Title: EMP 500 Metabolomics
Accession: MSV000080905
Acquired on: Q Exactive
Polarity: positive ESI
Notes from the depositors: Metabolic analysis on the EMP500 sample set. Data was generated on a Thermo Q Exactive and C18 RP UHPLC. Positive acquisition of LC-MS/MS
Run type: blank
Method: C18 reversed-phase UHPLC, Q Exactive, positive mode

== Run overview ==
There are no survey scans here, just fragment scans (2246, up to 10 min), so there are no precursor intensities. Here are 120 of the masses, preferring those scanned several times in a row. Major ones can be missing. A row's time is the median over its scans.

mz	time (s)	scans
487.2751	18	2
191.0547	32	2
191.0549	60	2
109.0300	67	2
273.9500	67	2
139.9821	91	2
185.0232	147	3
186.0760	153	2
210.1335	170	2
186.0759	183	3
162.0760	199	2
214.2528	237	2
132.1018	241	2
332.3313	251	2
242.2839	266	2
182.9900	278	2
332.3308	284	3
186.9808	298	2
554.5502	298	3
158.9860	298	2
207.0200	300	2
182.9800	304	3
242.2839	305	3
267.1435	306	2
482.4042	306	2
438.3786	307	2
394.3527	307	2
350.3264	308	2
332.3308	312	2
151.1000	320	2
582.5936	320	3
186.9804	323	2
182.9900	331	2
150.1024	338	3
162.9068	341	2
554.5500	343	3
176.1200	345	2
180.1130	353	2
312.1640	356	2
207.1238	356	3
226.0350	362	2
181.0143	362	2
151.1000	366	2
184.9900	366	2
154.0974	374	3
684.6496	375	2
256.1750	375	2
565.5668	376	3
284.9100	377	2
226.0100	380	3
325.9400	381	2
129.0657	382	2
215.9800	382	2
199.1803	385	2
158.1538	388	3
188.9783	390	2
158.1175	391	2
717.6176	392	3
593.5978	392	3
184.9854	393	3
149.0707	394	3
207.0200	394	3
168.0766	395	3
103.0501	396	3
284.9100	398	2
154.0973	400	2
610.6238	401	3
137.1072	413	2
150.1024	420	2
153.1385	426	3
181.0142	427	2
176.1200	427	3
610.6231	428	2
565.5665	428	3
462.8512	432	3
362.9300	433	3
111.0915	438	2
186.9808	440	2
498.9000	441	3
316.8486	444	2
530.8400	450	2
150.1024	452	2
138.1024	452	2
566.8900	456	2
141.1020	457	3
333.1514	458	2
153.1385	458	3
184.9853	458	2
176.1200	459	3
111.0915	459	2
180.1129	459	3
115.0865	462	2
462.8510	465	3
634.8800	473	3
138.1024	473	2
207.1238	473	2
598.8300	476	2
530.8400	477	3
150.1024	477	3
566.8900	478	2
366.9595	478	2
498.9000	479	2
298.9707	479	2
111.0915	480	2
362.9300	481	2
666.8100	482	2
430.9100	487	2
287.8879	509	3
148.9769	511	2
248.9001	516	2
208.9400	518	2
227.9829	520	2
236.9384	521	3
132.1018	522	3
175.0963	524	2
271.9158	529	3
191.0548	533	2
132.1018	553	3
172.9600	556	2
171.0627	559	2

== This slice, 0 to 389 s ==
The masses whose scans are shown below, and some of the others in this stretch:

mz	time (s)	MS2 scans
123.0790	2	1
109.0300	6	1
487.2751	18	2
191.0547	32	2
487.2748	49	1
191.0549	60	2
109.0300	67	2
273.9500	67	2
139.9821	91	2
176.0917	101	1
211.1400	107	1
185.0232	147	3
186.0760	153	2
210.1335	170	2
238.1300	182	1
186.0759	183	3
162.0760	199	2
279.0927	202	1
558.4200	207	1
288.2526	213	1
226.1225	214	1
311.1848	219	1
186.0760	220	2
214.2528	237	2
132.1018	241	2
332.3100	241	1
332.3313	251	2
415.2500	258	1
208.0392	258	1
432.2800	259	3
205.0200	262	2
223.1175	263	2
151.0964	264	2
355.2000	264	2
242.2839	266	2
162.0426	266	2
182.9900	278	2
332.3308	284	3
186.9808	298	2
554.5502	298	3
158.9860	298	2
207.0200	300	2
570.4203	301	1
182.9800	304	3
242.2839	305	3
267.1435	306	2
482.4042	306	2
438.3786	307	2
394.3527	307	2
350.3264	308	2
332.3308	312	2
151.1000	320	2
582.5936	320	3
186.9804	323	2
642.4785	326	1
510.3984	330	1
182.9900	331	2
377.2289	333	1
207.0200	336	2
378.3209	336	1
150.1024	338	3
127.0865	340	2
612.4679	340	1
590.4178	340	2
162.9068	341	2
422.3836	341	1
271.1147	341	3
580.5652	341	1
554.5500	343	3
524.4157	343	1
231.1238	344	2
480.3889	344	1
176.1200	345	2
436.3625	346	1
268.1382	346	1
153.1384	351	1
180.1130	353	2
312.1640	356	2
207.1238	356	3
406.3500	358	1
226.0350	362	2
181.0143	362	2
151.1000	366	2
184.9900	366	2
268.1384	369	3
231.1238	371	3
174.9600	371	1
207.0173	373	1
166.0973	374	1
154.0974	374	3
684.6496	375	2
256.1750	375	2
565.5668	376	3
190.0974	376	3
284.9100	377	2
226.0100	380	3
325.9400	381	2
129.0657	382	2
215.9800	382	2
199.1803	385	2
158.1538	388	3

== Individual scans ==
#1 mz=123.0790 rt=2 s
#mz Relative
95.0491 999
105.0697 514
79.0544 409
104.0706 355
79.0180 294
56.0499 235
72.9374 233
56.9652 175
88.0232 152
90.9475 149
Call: Ion formula C8H11O+; adduct and structure open. Estimated probability 0.92.
Peak formulas, by exact mass:
- 79.0180 C5H3O+ (C3H8 lost)
- 79.0544 C6H7+ (C2H4O lost)
- 95.0491 C6H7O+ (C2H4 lost)
- 105.0697 C8H9+ (H2O lost)

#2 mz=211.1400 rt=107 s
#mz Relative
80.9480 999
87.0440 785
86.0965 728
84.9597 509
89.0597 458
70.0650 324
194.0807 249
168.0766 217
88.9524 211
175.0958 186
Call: Small ions: 89.0597 C4H9O2+, 87.0440 C4H7O2+, 86.0965 C5H12N+, 70.0650 C4H8N+.

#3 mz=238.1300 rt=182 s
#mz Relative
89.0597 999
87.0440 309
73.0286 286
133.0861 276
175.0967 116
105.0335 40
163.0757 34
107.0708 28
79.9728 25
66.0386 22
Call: Small ions: 133.0861 C6H13O3+, 89.0597 C4H9O2+, 87.0440 C4H7O2+, 73.0286 C3H5O2+.

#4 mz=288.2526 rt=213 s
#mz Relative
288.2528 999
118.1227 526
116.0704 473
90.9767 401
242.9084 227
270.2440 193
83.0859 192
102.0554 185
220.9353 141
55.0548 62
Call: Ion formula C16H34NO3+; adduct and structure open. Estimated probability 0.99.
Peak formulas, by exact mass:
- 55.0548 C4H7+
- 83.0859 C6H11+
- 102.0554 C4H8NO2+
- 116.0704 C5H10NO2+
- 118.1227 C6H16NO+
- 288.2528 precursor

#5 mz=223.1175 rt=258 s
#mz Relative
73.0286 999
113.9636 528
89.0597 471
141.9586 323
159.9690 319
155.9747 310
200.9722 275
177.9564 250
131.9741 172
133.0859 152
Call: Tentatively 2-[2-[2-(2-hydroxyethoxy)ethoxy]ethoxy]ethyl formate, O=COCCOCCOCCOCCO (C9H18O6, [M+H]+). Some main peaks are unassigned, so the spectrum may be mixed.

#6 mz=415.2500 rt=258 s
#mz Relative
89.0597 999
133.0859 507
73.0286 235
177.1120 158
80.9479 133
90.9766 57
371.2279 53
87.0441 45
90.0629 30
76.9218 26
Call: Small ions: 133.0859 C6H13O3+, 89.0597 C4H9O2+, 73.0286 C3H5O2+. Tentative formulas, best first: C22H39O5S+, score 0.28.

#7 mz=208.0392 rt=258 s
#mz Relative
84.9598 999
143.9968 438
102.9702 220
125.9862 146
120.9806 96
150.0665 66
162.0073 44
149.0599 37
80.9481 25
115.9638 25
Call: Reads as calcium adduct ion (CaC7H10N3O2+). Estimated probability 0.80.

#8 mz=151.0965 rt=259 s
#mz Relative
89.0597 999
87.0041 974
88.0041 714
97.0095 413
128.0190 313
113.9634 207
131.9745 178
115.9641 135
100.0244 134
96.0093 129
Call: Likely Triethylene glycol, OCCOCCOCCO (C6H14O4, [M+H]+). Some main peaks are unassigned, so the spectrum may be mixed.

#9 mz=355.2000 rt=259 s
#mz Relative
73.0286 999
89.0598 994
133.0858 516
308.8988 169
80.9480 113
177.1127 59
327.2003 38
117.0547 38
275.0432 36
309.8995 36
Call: Small ions: 133.0858 C6H13O3+, 89.0598 C4H9O2+, 73.0286 C3H5O2+.

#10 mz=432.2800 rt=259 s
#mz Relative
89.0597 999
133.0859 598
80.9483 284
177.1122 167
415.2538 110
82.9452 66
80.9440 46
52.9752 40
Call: Likely Nonaethylene glycol, OCCOCCOCCOCCOCCOCCOCCOCCOCCO (C18H38O10, [M+NH4]+). Estimated probability 0.85. Likely class: Organooxygen compounds.
Peak formulas, by exact mass:
- 89.0597 C4H9O2+ (piece *CCOCCO)
- 133.0859 C6H13O3+ (piece *CCOCCOCCO)
- 177.1122 C8H17O4+ (piece *CCOCCOCCOCCO)
- 415.2538 C18H39O10+ (NH3 lost)
Ranked candidates for C18H38O10 [M+NH4]+:
- 0.85 Nonaethylene glycol, OCCOCCOCCOCCOCCOCCOCCOCCOCCO
- 0.15 other

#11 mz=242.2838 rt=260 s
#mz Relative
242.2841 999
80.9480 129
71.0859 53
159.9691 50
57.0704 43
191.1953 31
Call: Ion formula C16H36N+; adduct and structure open.

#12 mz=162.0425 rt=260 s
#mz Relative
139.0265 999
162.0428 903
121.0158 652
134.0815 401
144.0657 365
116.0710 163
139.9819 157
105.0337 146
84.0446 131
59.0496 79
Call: Small ions: 84.0446 C4H6NO+.

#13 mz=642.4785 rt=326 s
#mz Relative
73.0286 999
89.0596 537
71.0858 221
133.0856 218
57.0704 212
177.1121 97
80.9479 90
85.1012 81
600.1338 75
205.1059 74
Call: C32H68NO11+; most likely C32H64O11 as [M+NH4]+. No structure assigned. Estimated probability 0.96.
Peak formulas, by exact mass:
- 57.0704 C4H9+
- 71.0858 C5H11+
- 73.0286 C3H5O2+
- 85.1012 C6H13+
- 89.0596 C4H9O2+
- 133.0856 C6H13O3+
- 177.1121 C8H17O4+
Ranked candidates for C32H64O11 [M+NH4]+:
- 0.05 CCCCCCCCCCCCCOCCOCCOCCOCCOCCOCCOCCOCCOCCOC=O (in silico)
- 0.04 CCCCCCCCCCCCCC(=O)OCCOCCOCCOCCOCCOCCOCCOCCOCCO
- 0.04 CCCCCCCCCCCCOCCOCCOCCOCCOCCOCCOCCOCCOCCOC(C)=O
- 0.87 other

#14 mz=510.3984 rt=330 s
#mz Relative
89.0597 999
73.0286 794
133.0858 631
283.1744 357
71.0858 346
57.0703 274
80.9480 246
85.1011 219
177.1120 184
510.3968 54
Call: C26H56NO8+; most likely C26H52O8 as [M+NH4]+. No structure assigned. Estimated probability 0.98. Likely class: Carboxylic acids and derivatives.
Peak formulas, by exact mass:
- 57.0703 C4H9+
- 71.0858 C5H11+
- 73.0286 C3H5O2+
- 85.1011 C6H13+
- 89.0597 C4H9O2+
- 133.0858 C6H13O3+
- 177.1120 C8H17O4+
- 283.1744 C12H27O7+
- 510.3968 precursor
Ranked candidates for C26H52O8 [M+NH4]+:
- 0.05 CCCCCCCCCCCCCOCCOCCOCCOCCOCCOCCOC=O (in silico)
- 0.05 CCCCCCCCCCCCCC(=O)OCCOCCOCCOCCOCCOCCO
- 0.90 other

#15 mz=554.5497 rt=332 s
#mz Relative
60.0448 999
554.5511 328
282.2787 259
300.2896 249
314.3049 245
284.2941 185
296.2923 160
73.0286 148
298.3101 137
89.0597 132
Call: Tentative formulas, best first: C35H72NO3+, score 0.87. If right, neutral C35H71NO3, [M+H]+. Assuming C35H72NO3+: fragment formulas: 314.3049 C19H40NO2+, 300.2896 C18H38NO2+, 298.3101 C19H40NO+, 284.2941 C18H38NO+, 282.2787 C18H36NO+, 73.0286 C3H5O2+, 60.0448 C2H6NO+.

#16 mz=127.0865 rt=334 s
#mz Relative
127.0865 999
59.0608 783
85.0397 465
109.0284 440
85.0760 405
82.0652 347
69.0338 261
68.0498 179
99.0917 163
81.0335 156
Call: C6H11N2O+; most likely C6H10N2O as [M+H]+. No structure assigned. Estimated probability 0.91.
Peak formulas, by exact mass:
- 59.0608 C2H7N2+ (C4H4O lost)
- 68.0498 C4H6N+ (C2H5NO lost)
- 69.0338 C4H5O+ (C2H6N2 lost)
- 81.0335 C5H5O+ (CH6N2 lost)
- 82.0652 C5H8N+ (CH3NO lost)
- 85.0397 C3H5N2O+ (C3H6 lost)
- 85.0760 C4H9N2+ (C2H2O lost)
- 99.0917 C5H11N2+ (CO lost)
- 127.0865 precursor
Ranked candidates for C6H10N2O [M+H]+:
- 0.51 2,4-dimethyl-4,5-dihydro-1H-pyrimidin-6-one, CC1=NC(C)CC(=O)N1
- 0.12 2,5-dimethyl-4,5-dihydro-1H-pyrimidin-6-one, CC1=NCC(C)C(=O)N1
- 0.05 2-methyl-1,4,5,6-tetrahydro-1,3-diazepin-7-one, CC1=NCCCC(=O)N1
- 0.32 other

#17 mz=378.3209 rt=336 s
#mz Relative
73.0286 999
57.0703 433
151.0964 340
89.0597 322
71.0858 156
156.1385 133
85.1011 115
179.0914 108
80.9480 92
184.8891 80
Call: C20H44NO5+; most likely C20H40O5 as [M+NH4]+. No structure assigned. Estimated probability 0.96.
Peak formulas, by exact mass:
- 57.0703 C4H9+
- 71.0858 C5H11+
- 73.0286 C3H5O2+
- 85.1011 C6H13+
- 151.0964 C6H15O4+
- 156.1385 C9H18NO+
- 179.0914 C7H15O5+
Ranked candidates for C20H40O5 [M+NH4]+:
- 0.17 CCCCCCCCCCCCCOCCOCCOCCOC=O (in silico)
- 0.83 other

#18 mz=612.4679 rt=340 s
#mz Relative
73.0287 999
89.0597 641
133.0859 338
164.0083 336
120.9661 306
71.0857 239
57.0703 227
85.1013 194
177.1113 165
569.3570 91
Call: C31H66NO10+; most likely C31H62O10 as [M+NH4]+. No structure assigned. Estimated probability 0.94.
Peak formulas, by exact mass:
- 57.0703 C4H9+
- 71.0857 C5H11+
- 73.0287 C3H5O2+
- 85.1013 C6H13+
- 89.0597 C4H9O2+
- 133.0859 C6H13O3+
- 177.1113 C8H17O4+

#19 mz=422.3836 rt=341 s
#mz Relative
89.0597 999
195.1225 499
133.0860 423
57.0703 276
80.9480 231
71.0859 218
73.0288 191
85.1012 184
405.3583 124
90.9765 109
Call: [M+NH4]+ of C23H48O5; a weak lead is 2-[2-[2-(2-pentadecoxyethoxy)ethoxy]ethoxy]ethanol, CCCCCCCCCCCCCCCOCCOCCOCCOCCO or something close to it. Estimated probability 0.70. Likely class: Organooxygen compounds.
Peak formulas, by exact mass:
- 57.0703 C4H9+
- 71.0859 C5H11+
- 73.0288 C3H5O2+
- 85.1012 C6H13+
- 195.1225 C8H19O5+
- 405.3583 C23H49O5+ (NH3 lost)

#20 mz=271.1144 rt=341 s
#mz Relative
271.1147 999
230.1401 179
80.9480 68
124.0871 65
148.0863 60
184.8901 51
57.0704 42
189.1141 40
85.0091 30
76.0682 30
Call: Reads as inorganic or metal-containing ion. A better scan would help confirm this. Estimated probability 0.78.

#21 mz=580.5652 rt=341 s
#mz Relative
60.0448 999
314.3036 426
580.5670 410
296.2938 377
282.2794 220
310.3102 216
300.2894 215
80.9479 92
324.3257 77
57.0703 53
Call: Ion formula C37H74NO3+; adduct and structure open. Estimated probability 1.00.
Peak formulas, by exact mass:
- 57.0703 C4H9+
- 60.0448 C2H6NO+
- 282.2794 C18H36NO+
- 296.2938 C19H38NO+
- 300.2894 C18H38NO2+
- 310.3102 C20H40NO+
- 324.3257 C21H42NO+
- 580.5670 precursor

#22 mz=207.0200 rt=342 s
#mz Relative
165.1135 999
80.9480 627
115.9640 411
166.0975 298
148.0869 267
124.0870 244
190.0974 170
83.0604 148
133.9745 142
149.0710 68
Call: Unknown.

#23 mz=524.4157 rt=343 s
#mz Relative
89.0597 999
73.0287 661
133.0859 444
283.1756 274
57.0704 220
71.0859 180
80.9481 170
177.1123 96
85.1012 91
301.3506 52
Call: C27H58NO8+; most likely C27H54O8 as [M+NH4]+. No structure assigned. Estimated probability 0.95. Likely class: Carboxylic acids and derivatives.
Peak formulas, by exact mass:
- 57.0704 C4H9+
- 71.0859 C5H11+
- 73.0287 C3H5O2+
- 85.1012 C6H13+
- 283.1756 C12H27O7+
Ranked candidates for C27H54O8 [M+NH4]+:
- 0.14 CCCCCCCCCCCCCCOCCOCCOCCOCCOCCOCCOC=O (in silico)
- 0.86 other

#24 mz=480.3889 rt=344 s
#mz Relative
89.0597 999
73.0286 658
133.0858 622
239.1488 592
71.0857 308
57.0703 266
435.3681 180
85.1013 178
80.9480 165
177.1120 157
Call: C25H54NO7+; most likely C25H50O7 as [M+NH4]+. No structure assigned. Estimated probability 0.94. Likely class: Carboxylic acids and derivatives.
Peak formulas, by exact mass:
- 57.0703 C4H9+
- 71.0857 C5H11+
- 73.0286 C3H5O2+
- 85.1013 C6H13+
- 239.1488 C10H23O6+
- 435.3681 C24H51O6+ (CH3NO lost)
Ranked candidates for C25H50O7 [M+NH4]+:
- 0.11 CCCCCCCCCCCCCCOCCOCCOCCOCCOCCOC=O (in silico)
- 0.05 CCCCCCCCCCCCCOCCOCCOCCOCCOCCOC(C)=O
- 0.84 other

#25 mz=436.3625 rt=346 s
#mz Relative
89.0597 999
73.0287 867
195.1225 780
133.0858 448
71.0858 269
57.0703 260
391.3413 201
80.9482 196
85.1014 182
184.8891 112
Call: C23H50NO6+; most likely C23H46O6 as [M+NH4]+. No structure assigned. Estimated probability 0.90. Likely class: Carboxylic acids and derivatives.
Peak formulas, by exact mass:
- 57.0703 C4H9+
- 71.0858 C5H11+
- 73.0287 C3H5O2+
- 85.1014 C6H13+
- 195.1225 C8H19O5+
- 391.3413 C22H47O5+ (CH3NO lost)
Ranked candidates for C23H46O6 [M+NH4]+:
- 0.21 CCCCCCCCCCCCCCOCCOCCOCCOCCOC=O (in silico)
- 0.79 other

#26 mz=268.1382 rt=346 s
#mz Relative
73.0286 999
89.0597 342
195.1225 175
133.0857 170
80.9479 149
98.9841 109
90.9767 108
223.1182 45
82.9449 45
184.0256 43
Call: C10H22NO7+; most likely C10H18O7 as [M+NH4]+. No structure assigned. Estimated probability 0.95. Likely class: Carboxylic acids and derivatives.
Peak formulas, by exact mass:
- 73.0286 C3H5O2+
- 89.0597 C4H9O2+
- 133.0857 C6H13O3+
- 195.1225 C8H19O5+ (C2H3NO2 lost)
- 223.1182 C9H19O6+ (CH3NO lost)
Ranked candidates for C10H18O7 [M+NH4]+:
- 0.44 2-[2-[2-(2-formyloxyethoxy)ethoxy]ethoxy]ethyl formate, O=COCCOCCOCCOCCOC=O
- 0.06 O=CC(=O)OCCOCCOCCOCCO (in silico)
- 0.50 other

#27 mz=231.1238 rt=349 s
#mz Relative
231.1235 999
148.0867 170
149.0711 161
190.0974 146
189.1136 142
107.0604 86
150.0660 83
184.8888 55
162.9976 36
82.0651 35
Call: Ion formula C12H15N4O+; adduct and structure open. Estimated probability 0.99.
Peak formulas, by exact mass:
- 82.0651 C5H8N+
- 107.0604 C6H7N2+
- 148.0867 C8H10N3+ (C4H5NO lost)
- 149.0711 C8H9N2O+ (C4H6N2 lost)
- 150.0660 C7H8N3O+ (C5H7N lost)
- 189.1136 C10H13N4+ (C2H2O lost)
- 190.0974 C10H12N3O+ (C2H3N lost)
- 231.1235 precursor

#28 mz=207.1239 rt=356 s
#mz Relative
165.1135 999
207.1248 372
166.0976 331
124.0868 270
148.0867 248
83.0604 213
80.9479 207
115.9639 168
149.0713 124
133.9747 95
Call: Ion formula C10H15N4O+; adduct and structure open. Estimated probability 0.95.
Peak formulas, by exact mass:
- 83.0604 C4H7N2+
- 124.0868 C6H10N3+ (C4H5NO lost)
- 148.0867 C8H10N3+ (C2H5NO lost)
- 149.0713 C8H9N2O+ (C2H6N2 lost)
- 165.1135 C8H13N4+ (C2H2O lost)
- 166.0976 C8H12N3O+ (C2H3N lost)
- 207.1248 precursor

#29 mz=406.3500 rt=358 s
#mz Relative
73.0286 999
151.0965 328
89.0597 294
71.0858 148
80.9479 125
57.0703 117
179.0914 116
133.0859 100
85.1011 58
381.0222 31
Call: C22H48NO5+; most likely C22H44O5 as [M+NH4]+. No structure assigned. Estimated probability 0.92.
Peak formulas, by exact mass:
- 57.0703 C4H9+
- 71.0858 C5H11+
- 73.0286 C3H5O2+
- 85.1011 C6H13+
- 151.0965 C6H15O4+
- 179.0914 C7H15O5+
Ranked candidates for C22H44O5 [M+NH4]+:
- 0.16 CCCCCCCCCCCCCCCOCCOCCOCCOC=O (in silico)
- 0.84 other

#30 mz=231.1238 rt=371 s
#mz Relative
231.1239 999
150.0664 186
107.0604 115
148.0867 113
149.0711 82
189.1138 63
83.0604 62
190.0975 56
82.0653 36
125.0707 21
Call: C12H15N4O+; most likely C12H14N4O as [M+H]+. No structure assigned. Estimated probability 0.94.
Peak formulas, by exact mass:
- 82.0653 C5H8N+
- 83.0604 C4H7N2+
- 107.0604 C6H7N2+
- 125.0707 C6H9N2O+
- 148.0867 C8H10N3+ (C4H5NO lost)
- 149.0711 C8H9N2O+ (C4H6N2 lost)
- 150.0664 C7H8N3O+ (C5H7N lost)
- 189.1138 C10H13N4+ (C2H2O lost)
- 190.0975 C10H12N3O+ (C2H3N lost)
- 231.1239 precursor
Ranked candidates for C12H14N4O [M+H]+:
- 0.06 Cc1cc(-n2c(C)nc(C)cc2=O)nc(C)n1 (in silico)
- 0.04 Cc1cc(N2N=C(C3CC3)CC2=O)nc(C)n1
- 0.90 other

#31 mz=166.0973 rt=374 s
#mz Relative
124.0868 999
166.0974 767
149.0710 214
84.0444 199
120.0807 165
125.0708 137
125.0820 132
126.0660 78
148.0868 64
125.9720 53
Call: Ion formula C8H12N3O+; adduct and structure open. Estimated probability 0.99.
Peak formulas, by exact mass:
- 84.0444 C4H6NO+ (C4H6N2 lost)
- 124.0868 C6H10N3+ (C2H2O lost)
- 125.0708 C6H9N2O+ (C2H3N lost)
- 126.0660 C5H8N3O+ (C3H4 lost)
- 148.0868 C8H10N3+ (H2O lost)
- 149.0710 C8H9N2O+ (NH3 lost)
- 166.0974 precursor

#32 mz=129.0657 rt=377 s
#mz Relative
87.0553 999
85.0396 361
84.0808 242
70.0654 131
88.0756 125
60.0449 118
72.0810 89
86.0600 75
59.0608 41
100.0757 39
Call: Ion formula C5H9N2O2+; adduct and structure open. Estimated probability 1.00.
Peak formulas, by exact mass:
- 59.0608 C2H7N2+ (C3H2O2 lost)
- 60.0449 C2H6NO+ (C3H3NO lost)
- 70.0654 C4H8N+ (CHNO2 lost)
- 85.0396 C3H5N2O+ (C2H4O lost)
- 86.0600 C4H8NO+ (HNCO lost)
- 87.0553 C3H7N2O+ (C2H2O lost)

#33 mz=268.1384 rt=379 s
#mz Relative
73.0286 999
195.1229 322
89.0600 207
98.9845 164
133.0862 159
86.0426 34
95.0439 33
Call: C10H22NO7+; most likely C10H18O7 as [M+NH4]+. No structure assigned. Estimated probability 0.97. Likely class: Carboxylic acids and derivatives.
Peak formulas, by exact mass:
- 73.0286 C3H5O2+
- 89.0600 C4H9O2+
- 133.0862 C6H13O3+
- 195.1229 C8H19O5+ (C2H3NO2 lost)
Ranked candidates for C10H18O7 [M+NH4]+:
- 0.44 2-[2-[2-(2-formyloxyethoxy)ethoxy]ethoxy]ethyl formate, O=COCCOCCOCCOCCOC=O
- 0.06 O=CC(=O)OCCOCCOCCOCCO (in silico)
- 0.50 other

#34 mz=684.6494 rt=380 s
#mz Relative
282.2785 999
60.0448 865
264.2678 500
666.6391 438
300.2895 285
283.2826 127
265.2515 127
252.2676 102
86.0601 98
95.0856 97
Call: Ion formula C42H86NO5+; adduct and structure open. Estimated probability 1.00. Likely class: Sphingolipids.
Peak formulas, by exact mass:
- 60.0448 C2H6NO+
- 86.0601 C4H8NO+
- 95.0856 C7H11+
- 252.2676 C17H34N+
- 264.2678 C18H34N+
- 282.2785 C18H36NO+
- 300.2895 C18H38NO2+
- 666.6391 C42H84NO4+ (H2O lost)

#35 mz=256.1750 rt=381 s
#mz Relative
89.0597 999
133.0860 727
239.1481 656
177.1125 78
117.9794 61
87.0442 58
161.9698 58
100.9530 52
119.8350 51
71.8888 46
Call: Best structure, with high confidence: pentaethylene glycol, OCCOCCOCCOCCOCCO (C10H22O6, [M+NH4]+). Estimated probability 0.90. Likely class: Organooxygen compounds.
Peak formulas, by exact mass:
- 87.0442 C4H7O2+
- 89.0597 C4H9O2+ (piece *CCOCCO)
- 133.0860 C6H13O3+ (piece *CCOCCOCCO)
- 177.1125 C8H17O4+ (piece *CCOCCOCCOCCO)
- 239.1481 C10H23O6+ (NH3 lost)
Ranked candidates for C10H22O6 [M+NH4]+:
- 0.90 pentaethylene glycol, OCCOCCOCCOCCOCCO
- 0.10 other

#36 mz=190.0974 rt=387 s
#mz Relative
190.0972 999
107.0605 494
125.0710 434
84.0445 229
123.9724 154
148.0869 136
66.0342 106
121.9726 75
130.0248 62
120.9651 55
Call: C10H12N3O+; most likely C10H11N3O as [M+H]+. No structure assigned. Estimated probability 0.92.
Peak formulas, by exact mass:
- 66.0342 C4H4N+
- 84.0445 C4H6NO+
- 107.0605 C6H7N2+ (C4H5NO lost)
- 125.0710 C6H9N2O+ (C4H3N lost)
- 148.0869 C8H10N3+ (C2H2O lost)
- 190.0972 precursor
Ranked candidates for C10H11N3O [M+H]+:
- 0.20 Cc1cc(C)n2c(=O)cc(C)nc2n1 (in silico)
- 0.80 other

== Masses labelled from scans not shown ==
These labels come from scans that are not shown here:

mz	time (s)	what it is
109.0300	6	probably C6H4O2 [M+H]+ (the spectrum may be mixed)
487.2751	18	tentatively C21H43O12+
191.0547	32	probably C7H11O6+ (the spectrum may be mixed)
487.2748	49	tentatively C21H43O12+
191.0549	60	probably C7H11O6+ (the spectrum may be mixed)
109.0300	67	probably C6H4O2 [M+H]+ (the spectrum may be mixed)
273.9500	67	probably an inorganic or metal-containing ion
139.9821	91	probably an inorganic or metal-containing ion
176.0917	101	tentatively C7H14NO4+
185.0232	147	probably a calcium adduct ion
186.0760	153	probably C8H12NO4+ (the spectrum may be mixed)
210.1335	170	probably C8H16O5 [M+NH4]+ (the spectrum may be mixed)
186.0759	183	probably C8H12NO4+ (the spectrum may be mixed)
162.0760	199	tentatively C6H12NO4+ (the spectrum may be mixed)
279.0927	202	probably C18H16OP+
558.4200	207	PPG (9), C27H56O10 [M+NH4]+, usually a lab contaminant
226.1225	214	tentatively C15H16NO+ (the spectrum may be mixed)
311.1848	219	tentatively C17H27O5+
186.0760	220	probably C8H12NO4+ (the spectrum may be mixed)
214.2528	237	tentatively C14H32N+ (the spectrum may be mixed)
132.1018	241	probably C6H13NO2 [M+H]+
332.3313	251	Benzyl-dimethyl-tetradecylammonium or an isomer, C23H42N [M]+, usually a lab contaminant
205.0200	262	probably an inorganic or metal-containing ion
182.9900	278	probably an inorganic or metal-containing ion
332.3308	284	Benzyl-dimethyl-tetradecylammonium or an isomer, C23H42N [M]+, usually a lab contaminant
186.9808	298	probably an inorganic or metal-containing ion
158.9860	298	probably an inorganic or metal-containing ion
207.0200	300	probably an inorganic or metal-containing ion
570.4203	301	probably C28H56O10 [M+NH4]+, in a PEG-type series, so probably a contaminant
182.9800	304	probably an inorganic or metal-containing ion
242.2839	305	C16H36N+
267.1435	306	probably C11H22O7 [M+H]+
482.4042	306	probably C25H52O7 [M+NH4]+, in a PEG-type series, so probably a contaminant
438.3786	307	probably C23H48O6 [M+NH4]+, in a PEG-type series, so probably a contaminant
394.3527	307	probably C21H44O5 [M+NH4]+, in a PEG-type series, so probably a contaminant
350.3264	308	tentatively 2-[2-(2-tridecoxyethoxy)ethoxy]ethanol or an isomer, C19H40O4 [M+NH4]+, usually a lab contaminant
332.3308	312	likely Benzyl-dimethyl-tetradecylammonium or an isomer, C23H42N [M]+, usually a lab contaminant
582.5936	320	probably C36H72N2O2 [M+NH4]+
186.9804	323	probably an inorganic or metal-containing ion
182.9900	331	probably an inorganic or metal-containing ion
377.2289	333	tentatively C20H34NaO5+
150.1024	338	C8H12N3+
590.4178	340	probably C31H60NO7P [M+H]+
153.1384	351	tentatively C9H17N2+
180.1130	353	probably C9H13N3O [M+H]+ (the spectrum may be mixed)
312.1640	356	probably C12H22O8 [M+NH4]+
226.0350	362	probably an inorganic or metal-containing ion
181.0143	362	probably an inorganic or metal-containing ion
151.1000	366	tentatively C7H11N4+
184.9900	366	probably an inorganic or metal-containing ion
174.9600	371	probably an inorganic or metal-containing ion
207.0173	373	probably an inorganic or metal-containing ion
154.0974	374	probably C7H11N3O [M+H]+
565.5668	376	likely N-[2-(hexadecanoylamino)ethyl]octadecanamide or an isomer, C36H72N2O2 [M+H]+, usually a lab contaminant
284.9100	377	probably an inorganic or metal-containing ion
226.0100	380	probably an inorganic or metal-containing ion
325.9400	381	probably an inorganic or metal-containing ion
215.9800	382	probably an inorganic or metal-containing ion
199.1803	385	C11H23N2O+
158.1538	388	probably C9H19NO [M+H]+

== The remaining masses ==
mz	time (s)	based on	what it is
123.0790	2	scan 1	C8H11O+
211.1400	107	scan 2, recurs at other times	not assigned (perhaps background, or a peak's tail)
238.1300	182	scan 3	not assigned
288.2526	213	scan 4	C16H34NO3+
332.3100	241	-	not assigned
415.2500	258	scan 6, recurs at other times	not assigned (perhaps background, or a peak's tail)
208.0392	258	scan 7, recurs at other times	probably a calcium adduct ion (perhaps background, or a peak's tail)
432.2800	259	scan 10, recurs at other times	likely Nonaethylene glycol, C18H38O10 [M+NH4]+, usually a lab contaminant (perhaps background, or a peak's tail)
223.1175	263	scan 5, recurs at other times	tentatively 2-[2-[2-(2-hydroxyethoxy)ethoxy]ethoxy]ethyl formate, C9H18O6 [M+H]+ (the spectrum may be mixed), usually a lab contaminant (perhaps background, or a peak's tail)
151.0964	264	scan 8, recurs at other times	likely Triethylene glycol, C6H14O4 [M+H]+ (the spectrum may be mixed), usually a lab contaminant (perhaps background, or a peak's tail)
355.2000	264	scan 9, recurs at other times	not assigned (perhaps background, or a peak's tail)
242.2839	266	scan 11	probably C16H36N+
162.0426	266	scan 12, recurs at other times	not assigned (perhaps background, or a peak's tail)
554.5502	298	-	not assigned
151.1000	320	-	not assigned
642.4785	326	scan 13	probably C32H64O11 [M+NH4]+
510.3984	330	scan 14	probably C26H52O8 [M+NH4]+
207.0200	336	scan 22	not assigned
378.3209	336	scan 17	probably C20H40O5 [M+NH4]+
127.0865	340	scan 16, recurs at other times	probably C6H10N2O [M+H]+ (perhaps background, or a peak's tail)
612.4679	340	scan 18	probably C31H62O10 [M+NH4]+
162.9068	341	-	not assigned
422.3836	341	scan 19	tentatively 2-[2-[2-(2-pentadecoxyethoxy)ethoxy]ethoxy]ethanol or an isomer, C23H48O5 [M+NH4]+, usually a lab contaminant
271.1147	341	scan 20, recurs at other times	probably an inorganic or metal-containing ion (perhaps background, or a peak's tail)
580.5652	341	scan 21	C37H74NO3+
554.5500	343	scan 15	not assigned
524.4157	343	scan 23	probably C27H54O8 [M+NH4]+
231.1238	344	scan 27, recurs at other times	C12H15N4O+ (perhaps background, or a peak's tail)
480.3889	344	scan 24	probably C25H50O7 [M+NH4]+
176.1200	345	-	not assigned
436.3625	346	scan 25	probably C23H46O6 [M+NH4]+
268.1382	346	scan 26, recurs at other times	probably C10H18O7 [M+NH4]+ (perhaps background, or a peak's tail)
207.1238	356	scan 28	C10H15N4O+
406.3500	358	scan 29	probably C22H44O5 [M+NH4]+
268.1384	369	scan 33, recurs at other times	probably C10H18O7 [M+NH4]+ (perhaps background, or a peak's tail)
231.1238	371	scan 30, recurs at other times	probably C12H14N4O [M+H]+ (perhaps background, or a peak's tail)
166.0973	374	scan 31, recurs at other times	C8H12N3O+ (perhaps background, or a peak's tail)
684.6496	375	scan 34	C42H86NO5+
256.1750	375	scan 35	pentaethylene glycol, C10H22O6 [M+NH4]+, usually a lab contaminant
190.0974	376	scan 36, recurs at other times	probably C10H11N3O [M+H]+ (perhaps background, or a peak's tail)
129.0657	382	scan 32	C5H9N2O2+